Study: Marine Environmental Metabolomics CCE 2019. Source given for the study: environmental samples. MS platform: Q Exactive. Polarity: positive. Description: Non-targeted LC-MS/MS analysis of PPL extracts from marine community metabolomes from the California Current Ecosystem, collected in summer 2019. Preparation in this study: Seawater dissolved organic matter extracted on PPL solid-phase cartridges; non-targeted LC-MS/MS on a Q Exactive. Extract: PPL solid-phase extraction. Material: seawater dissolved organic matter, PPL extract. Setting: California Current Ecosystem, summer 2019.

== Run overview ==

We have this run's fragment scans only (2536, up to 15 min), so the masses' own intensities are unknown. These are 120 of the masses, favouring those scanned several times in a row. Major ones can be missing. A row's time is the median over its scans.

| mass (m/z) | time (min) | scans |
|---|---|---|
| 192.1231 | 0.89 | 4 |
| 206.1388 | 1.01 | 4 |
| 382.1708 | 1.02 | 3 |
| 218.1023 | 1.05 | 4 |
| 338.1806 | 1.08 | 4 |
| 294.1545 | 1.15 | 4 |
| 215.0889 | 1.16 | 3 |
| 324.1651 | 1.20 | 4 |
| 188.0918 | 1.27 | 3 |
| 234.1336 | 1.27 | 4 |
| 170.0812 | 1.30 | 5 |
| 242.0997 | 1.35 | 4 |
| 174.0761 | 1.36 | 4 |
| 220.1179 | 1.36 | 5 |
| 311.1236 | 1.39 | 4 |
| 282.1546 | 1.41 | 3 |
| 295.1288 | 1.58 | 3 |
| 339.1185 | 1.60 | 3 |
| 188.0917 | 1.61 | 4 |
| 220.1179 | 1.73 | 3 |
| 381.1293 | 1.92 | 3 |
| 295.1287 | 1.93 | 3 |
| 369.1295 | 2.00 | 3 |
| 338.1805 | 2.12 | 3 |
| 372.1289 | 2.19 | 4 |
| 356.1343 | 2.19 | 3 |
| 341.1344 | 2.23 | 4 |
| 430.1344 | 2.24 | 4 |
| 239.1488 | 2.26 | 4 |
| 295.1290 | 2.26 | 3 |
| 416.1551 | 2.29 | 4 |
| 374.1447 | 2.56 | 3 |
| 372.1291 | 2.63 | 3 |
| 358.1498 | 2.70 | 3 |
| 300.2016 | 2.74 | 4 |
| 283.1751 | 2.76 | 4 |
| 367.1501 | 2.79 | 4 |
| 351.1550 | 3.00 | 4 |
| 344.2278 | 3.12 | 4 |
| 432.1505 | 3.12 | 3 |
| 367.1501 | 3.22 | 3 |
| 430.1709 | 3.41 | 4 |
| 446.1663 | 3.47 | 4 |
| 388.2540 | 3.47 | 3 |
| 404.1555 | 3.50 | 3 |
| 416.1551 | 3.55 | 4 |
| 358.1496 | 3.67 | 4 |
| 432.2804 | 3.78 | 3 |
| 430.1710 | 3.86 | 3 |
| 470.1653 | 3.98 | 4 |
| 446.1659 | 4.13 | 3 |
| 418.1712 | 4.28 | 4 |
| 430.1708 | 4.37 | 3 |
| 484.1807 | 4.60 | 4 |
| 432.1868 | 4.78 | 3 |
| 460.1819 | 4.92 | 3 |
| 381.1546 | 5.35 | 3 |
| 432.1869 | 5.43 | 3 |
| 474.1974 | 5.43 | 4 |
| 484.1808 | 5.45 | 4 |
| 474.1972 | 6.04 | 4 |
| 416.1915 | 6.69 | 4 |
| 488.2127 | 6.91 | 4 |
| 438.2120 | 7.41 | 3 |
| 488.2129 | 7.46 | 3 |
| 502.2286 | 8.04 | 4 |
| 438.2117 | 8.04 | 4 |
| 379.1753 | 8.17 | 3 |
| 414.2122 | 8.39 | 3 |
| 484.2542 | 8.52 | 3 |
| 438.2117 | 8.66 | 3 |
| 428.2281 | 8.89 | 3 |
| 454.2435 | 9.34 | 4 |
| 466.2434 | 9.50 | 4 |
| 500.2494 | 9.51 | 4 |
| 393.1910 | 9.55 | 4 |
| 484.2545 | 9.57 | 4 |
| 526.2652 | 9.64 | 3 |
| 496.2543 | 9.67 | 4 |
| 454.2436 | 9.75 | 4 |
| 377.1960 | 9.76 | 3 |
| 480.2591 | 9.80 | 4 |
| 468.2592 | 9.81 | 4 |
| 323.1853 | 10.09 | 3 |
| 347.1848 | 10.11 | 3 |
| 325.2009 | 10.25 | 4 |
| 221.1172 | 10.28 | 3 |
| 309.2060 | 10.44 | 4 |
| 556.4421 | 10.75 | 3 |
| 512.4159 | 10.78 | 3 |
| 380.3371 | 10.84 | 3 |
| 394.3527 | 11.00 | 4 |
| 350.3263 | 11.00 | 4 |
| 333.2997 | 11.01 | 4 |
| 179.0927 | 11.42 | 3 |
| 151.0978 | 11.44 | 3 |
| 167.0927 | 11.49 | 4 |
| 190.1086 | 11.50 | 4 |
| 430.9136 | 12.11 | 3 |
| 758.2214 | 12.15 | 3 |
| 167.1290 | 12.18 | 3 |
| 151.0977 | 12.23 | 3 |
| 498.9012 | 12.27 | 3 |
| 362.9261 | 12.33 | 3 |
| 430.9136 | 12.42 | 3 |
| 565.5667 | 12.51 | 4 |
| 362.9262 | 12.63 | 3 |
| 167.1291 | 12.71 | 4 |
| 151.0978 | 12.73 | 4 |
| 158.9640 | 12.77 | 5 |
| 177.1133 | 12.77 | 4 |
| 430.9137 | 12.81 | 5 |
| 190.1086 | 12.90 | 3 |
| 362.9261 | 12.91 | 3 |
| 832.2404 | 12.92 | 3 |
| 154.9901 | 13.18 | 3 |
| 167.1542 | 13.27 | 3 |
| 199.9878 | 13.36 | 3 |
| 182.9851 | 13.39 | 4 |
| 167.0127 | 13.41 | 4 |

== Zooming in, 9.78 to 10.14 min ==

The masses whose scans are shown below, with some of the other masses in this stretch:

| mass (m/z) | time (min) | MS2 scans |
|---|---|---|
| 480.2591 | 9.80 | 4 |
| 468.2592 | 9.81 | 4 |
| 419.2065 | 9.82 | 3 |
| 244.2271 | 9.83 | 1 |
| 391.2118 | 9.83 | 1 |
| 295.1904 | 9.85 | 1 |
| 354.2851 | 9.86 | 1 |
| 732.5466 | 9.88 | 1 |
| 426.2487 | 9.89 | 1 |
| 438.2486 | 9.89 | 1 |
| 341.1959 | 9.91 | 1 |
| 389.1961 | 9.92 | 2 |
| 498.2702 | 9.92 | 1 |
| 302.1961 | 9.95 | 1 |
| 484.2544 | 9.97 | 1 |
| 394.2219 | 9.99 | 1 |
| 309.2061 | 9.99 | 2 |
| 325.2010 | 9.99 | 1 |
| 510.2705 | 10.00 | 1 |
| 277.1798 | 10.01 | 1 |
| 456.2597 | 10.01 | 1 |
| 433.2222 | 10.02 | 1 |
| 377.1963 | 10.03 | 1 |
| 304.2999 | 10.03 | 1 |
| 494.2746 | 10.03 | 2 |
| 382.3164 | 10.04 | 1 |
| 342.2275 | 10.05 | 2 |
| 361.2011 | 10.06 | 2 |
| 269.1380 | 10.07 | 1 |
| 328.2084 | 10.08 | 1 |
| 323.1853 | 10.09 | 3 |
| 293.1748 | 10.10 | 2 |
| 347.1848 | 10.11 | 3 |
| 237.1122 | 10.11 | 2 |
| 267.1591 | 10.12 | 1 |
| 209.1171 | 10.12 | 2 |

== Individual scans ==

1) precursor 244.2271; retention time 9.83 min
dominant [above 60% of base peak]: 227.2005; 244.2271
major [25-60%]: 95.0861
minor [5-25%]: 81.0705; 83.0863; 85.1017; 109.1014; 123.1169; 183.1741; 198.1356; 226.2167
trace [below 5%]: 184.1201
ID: [M+H]+ of C14H29NO2; a weak lead is N-lauroylethanolamine, CCCCCCCCCCCC(=O)NCCO or something close to it. Estimated probability 0.52. Likely class: Organonitrogen compounds.
Annotated peaks:
  244.2271: precursor
  227.2005: C14H27O2+ (NH3 lost)
  226.2167: C14H28NO+ (H2O lost)
  183.1741: C12H23O+ (C2H7NO lost)
  123.1169: C9H15+
  109.1014: C8H13+
  95.0861: C7H11+
  85.1017: C6H13+
  83.0863: C6H11+
  81.0705: C6H9+

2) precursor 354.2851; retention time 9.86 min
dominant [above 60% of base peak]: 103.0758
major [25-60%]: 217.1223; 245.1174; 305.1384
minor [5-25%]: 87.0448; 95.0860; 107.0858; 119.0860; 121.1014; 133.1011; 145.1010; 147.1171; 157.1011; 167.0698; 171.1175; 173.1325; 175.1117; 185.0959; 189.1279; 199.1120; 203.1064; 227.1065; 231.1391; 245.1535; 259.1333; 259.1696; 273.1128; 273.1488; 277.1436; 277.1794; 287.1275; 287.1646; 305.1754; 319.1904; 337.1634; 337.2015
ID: Small ions: 147.1171 C11H15+, 133.1011 C10H13+, 121.1014 C9H13+, 119.0860 C9H11+, 107.0858 C8H11+, 103.0758 C5H11O2+, 95.0860 C7H11+, 87.0448 C4H7O2+.

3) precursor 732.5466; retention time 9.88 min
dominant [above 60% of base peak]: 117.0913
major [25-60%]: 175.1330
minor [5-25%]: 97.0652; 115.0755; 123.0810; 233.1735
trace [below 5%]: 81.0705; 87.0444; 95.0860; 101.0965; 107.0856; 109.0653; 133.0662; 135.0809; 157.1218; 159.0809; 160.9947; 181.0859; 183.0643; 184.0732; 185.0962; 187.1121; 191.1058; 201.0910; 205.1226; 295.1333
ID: [M+NH4]+ of C36H74O13, probably PPG (12), CC(O)COC(C)COC(C)COC(C)COC(C)COC(C)COC(C)COC(C)COC(C)COC(C)COC(C)COC(C)CO. Estimated probability 0.85. Likely class: Organooxygen compounds.
Annotated peaks:
  185.0962: C13H13O+
  181.0859: C10H13O3+
  175.1330: C9H19O3+
  135.0809: C9H11O+
  123.0810: C8H11O+
  117.0913: C6H13O2+
  115.0755: C6H11O2+
  107.0856: C8H11+
  101.0965: C6H13O+
  97.0652: C6H9O+
Ranked candidates for C36H74O13 [M+NH4]+:
  0.85 PPG (12), CC(O)COC(C)COC(C)COC(C)COC(C)COC(C)COC(C)COC(C)COC(C)COC(C)COC(C)COC(C)CO
  0.15 other

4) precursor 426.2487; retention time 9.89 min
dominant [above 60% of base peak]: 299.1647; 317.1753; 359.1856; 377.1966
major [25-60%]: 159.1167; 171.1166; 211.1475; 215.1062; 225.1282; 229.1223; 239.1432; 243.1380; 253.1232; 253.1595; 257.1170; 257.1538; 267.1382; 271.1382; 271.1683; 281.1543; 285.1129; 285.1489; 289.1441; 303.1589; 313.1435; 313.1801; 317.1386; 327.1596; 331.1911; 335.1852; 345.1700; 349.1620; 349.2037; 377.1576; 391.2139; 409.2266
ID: Ion C22H36NO7+, likely [M+NH4]+ of C22H32O7; structure open.

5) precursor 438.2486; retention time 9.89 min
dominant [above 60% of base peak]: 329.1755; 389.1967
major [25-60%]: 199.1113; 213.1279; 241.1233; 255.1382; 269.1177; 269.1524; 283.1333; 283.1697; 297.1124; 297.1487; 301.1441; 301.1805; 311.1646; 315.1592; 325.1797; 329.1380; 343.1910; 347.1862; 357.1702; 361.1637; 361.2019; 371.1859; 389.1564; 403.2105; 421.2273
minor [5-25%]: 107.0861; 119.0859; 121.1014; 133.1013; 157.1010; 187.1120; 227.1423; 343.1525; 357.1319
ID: Ion C23H36NO7+, likely [M+NH4]+ of C23H32O7; structure open.

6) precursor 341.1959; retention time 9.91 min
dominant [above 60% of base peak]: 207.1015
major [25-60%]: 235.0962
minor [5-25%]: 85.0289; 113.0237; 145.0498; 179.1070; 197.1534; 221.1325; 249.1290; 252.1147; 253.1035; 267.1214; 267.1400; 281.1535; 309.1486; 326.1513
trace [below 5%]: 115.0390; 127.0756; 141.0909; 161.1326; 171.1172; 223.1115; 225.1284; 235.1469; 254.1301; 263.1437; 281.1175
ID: Ion C18H29O6+, likely [M+H]+ of C18H28O6; structure open. Estimated probability 0.86.
Annotated peaks:
  223.1115: C16H15O+
  221.1325: C17H17+
  207.1015: C12H15O3+
  197.1534: C12H21O2+
  179.1070: C11H15O2+
  145.0498: C6H9O4+
  113.0237: C5H5O3+
  85.0289: C4H5O2+

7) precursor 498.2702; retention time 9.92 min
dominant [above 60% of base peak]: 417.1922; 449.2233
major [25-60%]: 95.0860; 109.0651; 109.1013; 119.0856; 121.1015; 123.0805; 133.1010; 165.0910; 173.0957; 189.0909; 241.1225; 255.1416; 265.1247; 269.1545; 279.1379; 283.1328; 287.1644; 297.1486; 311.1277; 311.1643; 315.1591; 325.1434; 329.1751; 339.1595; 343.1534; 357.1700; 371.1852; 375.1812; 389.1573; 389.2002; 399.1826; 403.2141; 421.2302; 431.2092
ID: Best ion formula, uncertain: C25H40NO9+. Another ion of the same compound would help confirm this.

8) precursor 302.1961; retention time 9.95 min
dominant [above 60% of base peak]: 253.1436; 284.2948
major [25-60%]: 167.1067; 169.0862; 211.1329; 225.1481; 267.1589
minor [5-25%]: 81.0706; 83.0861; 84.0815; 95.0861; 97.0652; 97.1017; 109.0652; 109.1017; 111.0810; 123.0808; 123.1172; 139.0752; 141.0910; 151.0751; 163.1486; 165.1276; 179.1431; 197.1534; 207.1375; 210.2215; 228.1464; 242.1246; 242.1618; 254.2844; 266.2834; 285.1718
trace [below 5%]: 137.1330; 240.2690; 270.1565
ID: Ion C15H28NO5+, likely [M+NH4]+ of C15H24O5; structure open. Estimated probability 0.96.
Annotated peaks:
  253.1436: C14H21O4+
  211.1329: C12H19O3+ (C3H9NO2 lost)
  197.1534: C12H21O2+
  179.1431: C12H19O+
  169.0862: C9H13O3+
  167.1067: C10H15O2+
  165.1276: C11H17O+
  163.1486: C12H19+
  151.0751: C9H11O2+
  141.0910: C8H13O2+
  139.0752: C8H11O2+
  137.1330: C10H17+
  123.1172: C9H15+
  123.0808: C8H11O+
  111.0810: C7H11O+
  109.1017: C8H13+
  109.0652: C7H9O+
  97.1017: C7H13+
  97.0652: C6H9O+
  95.0861: C7H11+
  83.0861: C6H11+
  81.0706: C6H9+

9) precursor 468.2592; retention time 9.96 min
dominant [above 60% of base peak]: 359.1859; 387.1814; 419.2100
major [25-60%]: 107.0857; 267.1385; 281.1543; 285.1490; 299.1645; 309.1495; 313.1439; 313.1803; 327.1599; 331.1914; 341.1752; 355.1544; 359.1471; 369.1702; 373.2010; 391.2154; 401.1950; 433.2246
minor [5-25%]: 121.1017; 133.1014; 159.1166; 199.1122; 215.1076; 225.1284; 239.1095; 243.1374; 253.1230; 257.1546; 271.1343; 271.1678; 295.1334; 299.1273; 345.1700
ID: Ion C24H38NO8+, likely [M+NH4]+ of C24H34O8; structure open.

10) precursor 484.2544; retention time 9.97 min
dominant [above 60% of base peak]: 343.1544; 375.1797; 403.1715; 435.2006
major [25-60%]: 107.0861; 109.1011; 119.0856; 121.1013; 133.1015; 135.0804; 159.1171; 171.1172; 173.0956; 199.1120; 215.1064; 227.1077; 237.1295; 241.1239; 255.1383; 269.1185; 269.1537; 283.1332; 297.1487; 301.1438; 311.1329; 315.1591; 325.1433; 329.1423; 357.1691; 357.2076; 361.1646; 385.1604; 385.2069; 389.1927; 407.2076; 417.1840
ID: Ion C24H38NO9+, likely [M+NH4]+ of C24H34O9; structure open.

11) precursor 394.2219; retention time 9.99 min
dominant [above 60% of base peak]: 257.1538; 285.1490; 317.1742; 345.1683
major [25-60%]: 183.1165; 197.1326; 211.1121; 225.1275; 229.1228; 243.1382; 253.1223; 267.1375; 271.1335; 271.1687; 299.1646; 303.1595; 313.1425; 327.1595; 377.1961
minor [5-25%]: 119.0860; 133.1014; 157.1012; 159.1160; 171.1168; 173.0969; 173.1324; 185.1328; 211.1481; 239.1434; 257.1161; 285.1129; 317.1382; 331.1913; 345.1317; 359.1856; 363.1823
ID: Ion C21H32NO6+, likely [M+NH4]+ of C21H28O6; structure open. Estimated probability 0.96.
Annotated peaks:
  377.1961: C21H29O6+ (NH3 lost)
  363.1823: C20H27O6+ (CH5N lost)
  359.1856: C21H27O5+ (H2O + NH3 lost)
  331.1913: C20H27O4+ (CH5NO2 lost)
  327.1595: C20H23O4+
  303.1595: C18H23O4+ (C3H9NO2 lost)
  299.1646: C19H23O3+
  285.1490: C18H21O3+
  257.1538: C17H21O2+
  243.1382: C16H19O2+
  229.1228: C15H17O2+
  211.1481: C16H19+
  211.1121: C15H15O+
  197.1326: C15H17+
  185.1328: C14H17+
  173.1324: C13H17+
  173.0969: C12H13O+
  171.1168: C13H15+
  157.1012: C12H13+
  133.1014: C10H13+
  119.0860: C9H11+

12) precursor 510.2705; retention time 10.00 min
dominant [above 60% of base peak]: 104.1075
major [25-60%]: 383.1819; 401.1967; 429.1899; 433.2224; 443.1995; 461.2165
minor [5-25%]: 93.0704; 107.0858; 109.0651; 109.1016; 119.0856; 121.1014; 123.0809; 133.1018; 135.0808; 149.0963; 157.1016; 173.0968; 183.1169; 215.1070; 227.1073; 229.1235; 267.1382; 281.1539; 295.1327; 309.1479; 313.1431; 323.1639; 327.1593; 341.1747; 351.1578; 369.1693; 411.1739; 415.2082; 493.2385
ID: Best ion formula, uncertain: C26H40NO9+. This scan alone may not settle the call. Estimated probability 0.66.
Annotated peaks:
  433.2224: C24H33O7+ (C2H7NO2 lost)
  401.1967: C23H29O6+
  267.1382: C18H19O2+
  229.1235: C15H17O2+
  227.1073: C15H15O2+
  215.1070: C14H15O2+
  183.1169: C14H15+
  173.0968: C12H13O+
  157.1016: C12H13+
  149.0963: C10H13O+
  135.0808: C9H11O+
  133.1018: C10H13+
  123.0809: C8H11O+
  121.1014: C9H13+
  119.0856: C9H11+
  109.1016: C8H13+
  109.0651: C7H9O+
  107.0858: C8H11+
  93.0704: C7H9+

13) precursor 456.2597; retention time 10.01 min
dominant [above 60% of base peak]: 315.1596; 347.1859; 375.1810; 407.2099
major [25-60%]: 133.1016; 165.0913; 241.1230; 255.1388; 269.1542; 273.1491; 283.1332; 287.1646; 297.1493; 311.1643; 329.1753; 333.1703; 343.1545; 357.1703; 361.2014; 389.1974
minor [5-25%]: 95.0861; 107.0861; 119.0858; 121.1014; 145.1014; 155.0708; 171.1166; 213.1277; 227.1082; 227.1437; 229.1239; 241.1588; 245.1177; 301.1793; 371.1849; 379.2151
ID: Ion C23H38NO8+, likely [M+NH4]+ of C23H34O8; structure open. Estimated probability 0.95.
Annotated peaks:
  389.1974: C22H29O6+
  375.1810: C21H27O6+
  361.2014: C21H29O5+
  357.1703: C21H25O5+
  347.1859: C20H27O5+
  343.1545: C20H23O5+
  329.1753: C20H25O4+
  311.1643: C20H23O3+
  245.1177: C15H17O3+
  241.1588: C17H21O+
  241.1230: C16H17O2+
  229.1239: C15H17O2+
  227.1437: C16H19O+
  227.1082: C15H15O2+
  213.1277: C15H17O+
  171.1166: C13H15+
  165.0913: C10H13O2+
  155.0708: C8H11O3+
  145.1014: C11H13+
  133.1016: C10H13+
  121.1014: C9H13+
  119.0858: C9H11+
  107.0861: C8H11+
  95.0861: C7H11+

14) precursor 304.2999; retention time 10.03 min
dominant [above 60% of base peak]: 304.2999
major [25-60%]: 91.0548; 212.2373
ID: Benzododecinium, CCCCCCCCCCCC[N+](C)(C)Cc1ccccc1 or a close isomer (C21H38N, [M]+). Estimated probability 0.97. Likely class: Benzene and substituted derivatives.
Annotated peaks:
  304.2999: precursor
  212.2373: C14H30N+ (C7H8 lost)
  91.0548: C7H7+

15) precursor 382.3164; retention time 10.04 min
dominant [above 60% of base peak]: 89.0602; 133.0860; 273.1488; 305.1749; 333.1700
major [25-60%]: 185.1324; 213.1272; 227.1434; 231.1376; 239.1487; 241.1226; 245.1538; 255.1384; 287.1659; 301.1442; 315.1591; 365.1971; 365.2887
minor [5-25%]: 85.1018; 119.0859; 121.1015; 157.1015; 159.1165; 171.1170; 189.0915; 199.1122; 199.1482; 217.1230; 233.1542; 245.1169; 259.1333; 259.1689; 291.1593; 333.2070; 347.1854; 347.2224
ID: Ion C19H44NO6+, likely [M+NH4]+ of C19H40O6; structure open. Some main peaks are unassigned, so the spectrum may be mixed.

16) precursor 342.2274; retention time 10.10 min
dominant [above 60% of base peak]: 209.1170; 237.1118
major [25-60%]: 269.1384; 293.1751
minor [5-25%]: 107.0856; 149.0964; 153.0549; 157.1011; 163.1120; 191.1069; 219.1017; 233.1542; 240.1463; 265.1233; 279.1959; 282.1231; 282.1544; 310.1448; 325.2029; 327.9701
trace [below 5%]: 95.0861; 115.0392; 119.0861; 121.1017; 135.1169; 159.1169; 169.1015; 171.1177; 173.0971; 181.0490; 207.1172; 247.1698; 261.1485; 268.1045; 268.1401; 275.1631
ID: Ion C18H32NO5+, likely [M+NH4]+ of C18H28O5; structure open. Estimated probability 0.89.
Annotated peaks:
  325.2029: C18H29O5+ (NH3 lost)
  293.1751: C17H25O4+
  279.1959: C17H27O3+ (CH5NO2 lost)
  269.1384: C14H21O5+ (C4H11N lost)
  261.1485: C16H21O3+
  247.1698: C16H23O2+
  233.1542: C15H21O2+
  209.1170: C12H17O3+
  173.0971: C12H13O+
  171.1177: C13H15+
  169.1015: C13H13+
  163.1120: C11H15O+
  159.1169: C12H15+
  157.1011: C12H13+
  153.0549: C8H9O3+
  149.0964: C10H13O+
  135.1169: C10H15+
  121.1017: C9H13+
  119.0861: C9H11+
  115.0392: C5H7O3+
  107.0856: C8H11+
  95.0861: C7H11+

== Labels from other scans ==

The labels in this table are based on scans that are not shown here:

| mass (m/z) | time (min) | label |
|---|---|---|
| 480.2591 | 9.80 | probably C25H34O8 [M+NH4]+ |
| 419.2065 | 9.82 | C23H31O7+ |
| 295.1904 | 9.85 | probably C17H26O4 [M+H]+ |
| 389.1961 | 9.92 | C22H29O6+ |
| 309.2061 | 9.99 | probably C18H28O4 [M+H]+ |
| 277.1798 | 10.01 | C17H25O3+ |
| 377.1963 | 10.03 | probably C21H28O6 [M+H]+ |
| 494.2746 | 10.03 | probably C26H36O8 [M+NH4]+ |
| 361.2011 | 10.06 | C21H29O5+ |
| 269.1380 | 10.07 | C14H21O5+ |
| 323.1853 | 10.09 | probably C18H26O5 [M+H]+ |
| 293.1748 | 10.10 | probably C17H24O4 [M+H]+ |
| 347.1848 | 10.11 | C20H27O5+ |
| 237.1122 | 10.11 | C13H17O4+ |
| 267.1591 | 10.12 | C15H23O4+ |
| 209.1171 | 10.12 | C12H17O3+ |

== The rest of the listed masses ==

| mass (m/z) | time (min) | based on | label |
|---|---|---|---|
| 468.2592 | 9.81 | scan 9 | probably C24H34O8 [M+NH4]+ |
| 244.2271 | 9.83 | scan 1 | tentatively N-lauroylethanolamine or an isomer, C14H29NO2 [M+H]+ |
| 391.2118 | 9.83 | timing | probably [M+H-H2O]+ of the molecule that gives 426.2487 (C22H32O7) |
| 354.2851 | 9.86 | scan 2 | unassigned |
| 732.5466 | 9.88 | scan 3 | likely PPG (12), C36H74O13 [M+NH4]+, usually a lab contaminant |
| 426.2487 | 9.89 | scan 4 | probably C22H32O7 [M+NH4]+ |
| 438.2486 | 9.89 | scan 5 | probably C23H32O7 [M+NH4]+ |
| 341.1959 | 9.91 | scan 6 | probably C18H28O6 [M+H]+ |
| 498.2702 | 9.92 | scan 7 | tentatively C25H40NO9+ |
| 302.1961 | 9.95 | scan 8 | probably C15H24O5 [M+NH4]+ |
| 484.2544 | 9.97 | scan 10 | probably C24H34O9 [M+NH4]+ |
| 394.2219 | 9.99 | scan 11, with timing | probably [M+NH4]+ of the molecule that gives 377.1963 (C21H28O6) |
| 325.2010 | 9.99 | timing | probably [M+H]+ of the molecule that gives 342.2275 (C18H28O5) |
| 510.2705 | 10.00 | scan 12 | tentatively C26H40NO9+ |
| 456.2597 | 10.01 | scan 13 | probably C23H34O8 [M+NH4]+ |
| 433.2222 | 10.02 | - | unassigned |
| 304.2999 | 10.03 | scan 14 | Benzododecinium or an isomer, C21H38N [M]+, usually a lab contaminant |
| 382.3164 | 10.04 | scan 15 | probably C19H40O6 [M+NH4]+ (the spectrum may be mixed) |
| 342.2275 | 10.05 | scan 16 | probably C18H28O5 [M+NH4]+ |
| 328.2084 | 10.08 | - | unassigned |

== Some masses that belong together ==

- At 9.89 min, 2 masses probably come from one molecule, C22H32O7: 426.2487 [M+NH4]+ and 391.2118 [M+H-H2O]+.
- At 10.03 min, 2 masses probably come from one molecule, C21H28O6: 377.1963 [M+H]+ and 394.2219 [M+NH4]+.
- At 10.05 min, 2 masses probably come from one molecule, C18H28O5: 342.2275 [M+NH4]+ and 325.2010 [M+H]+.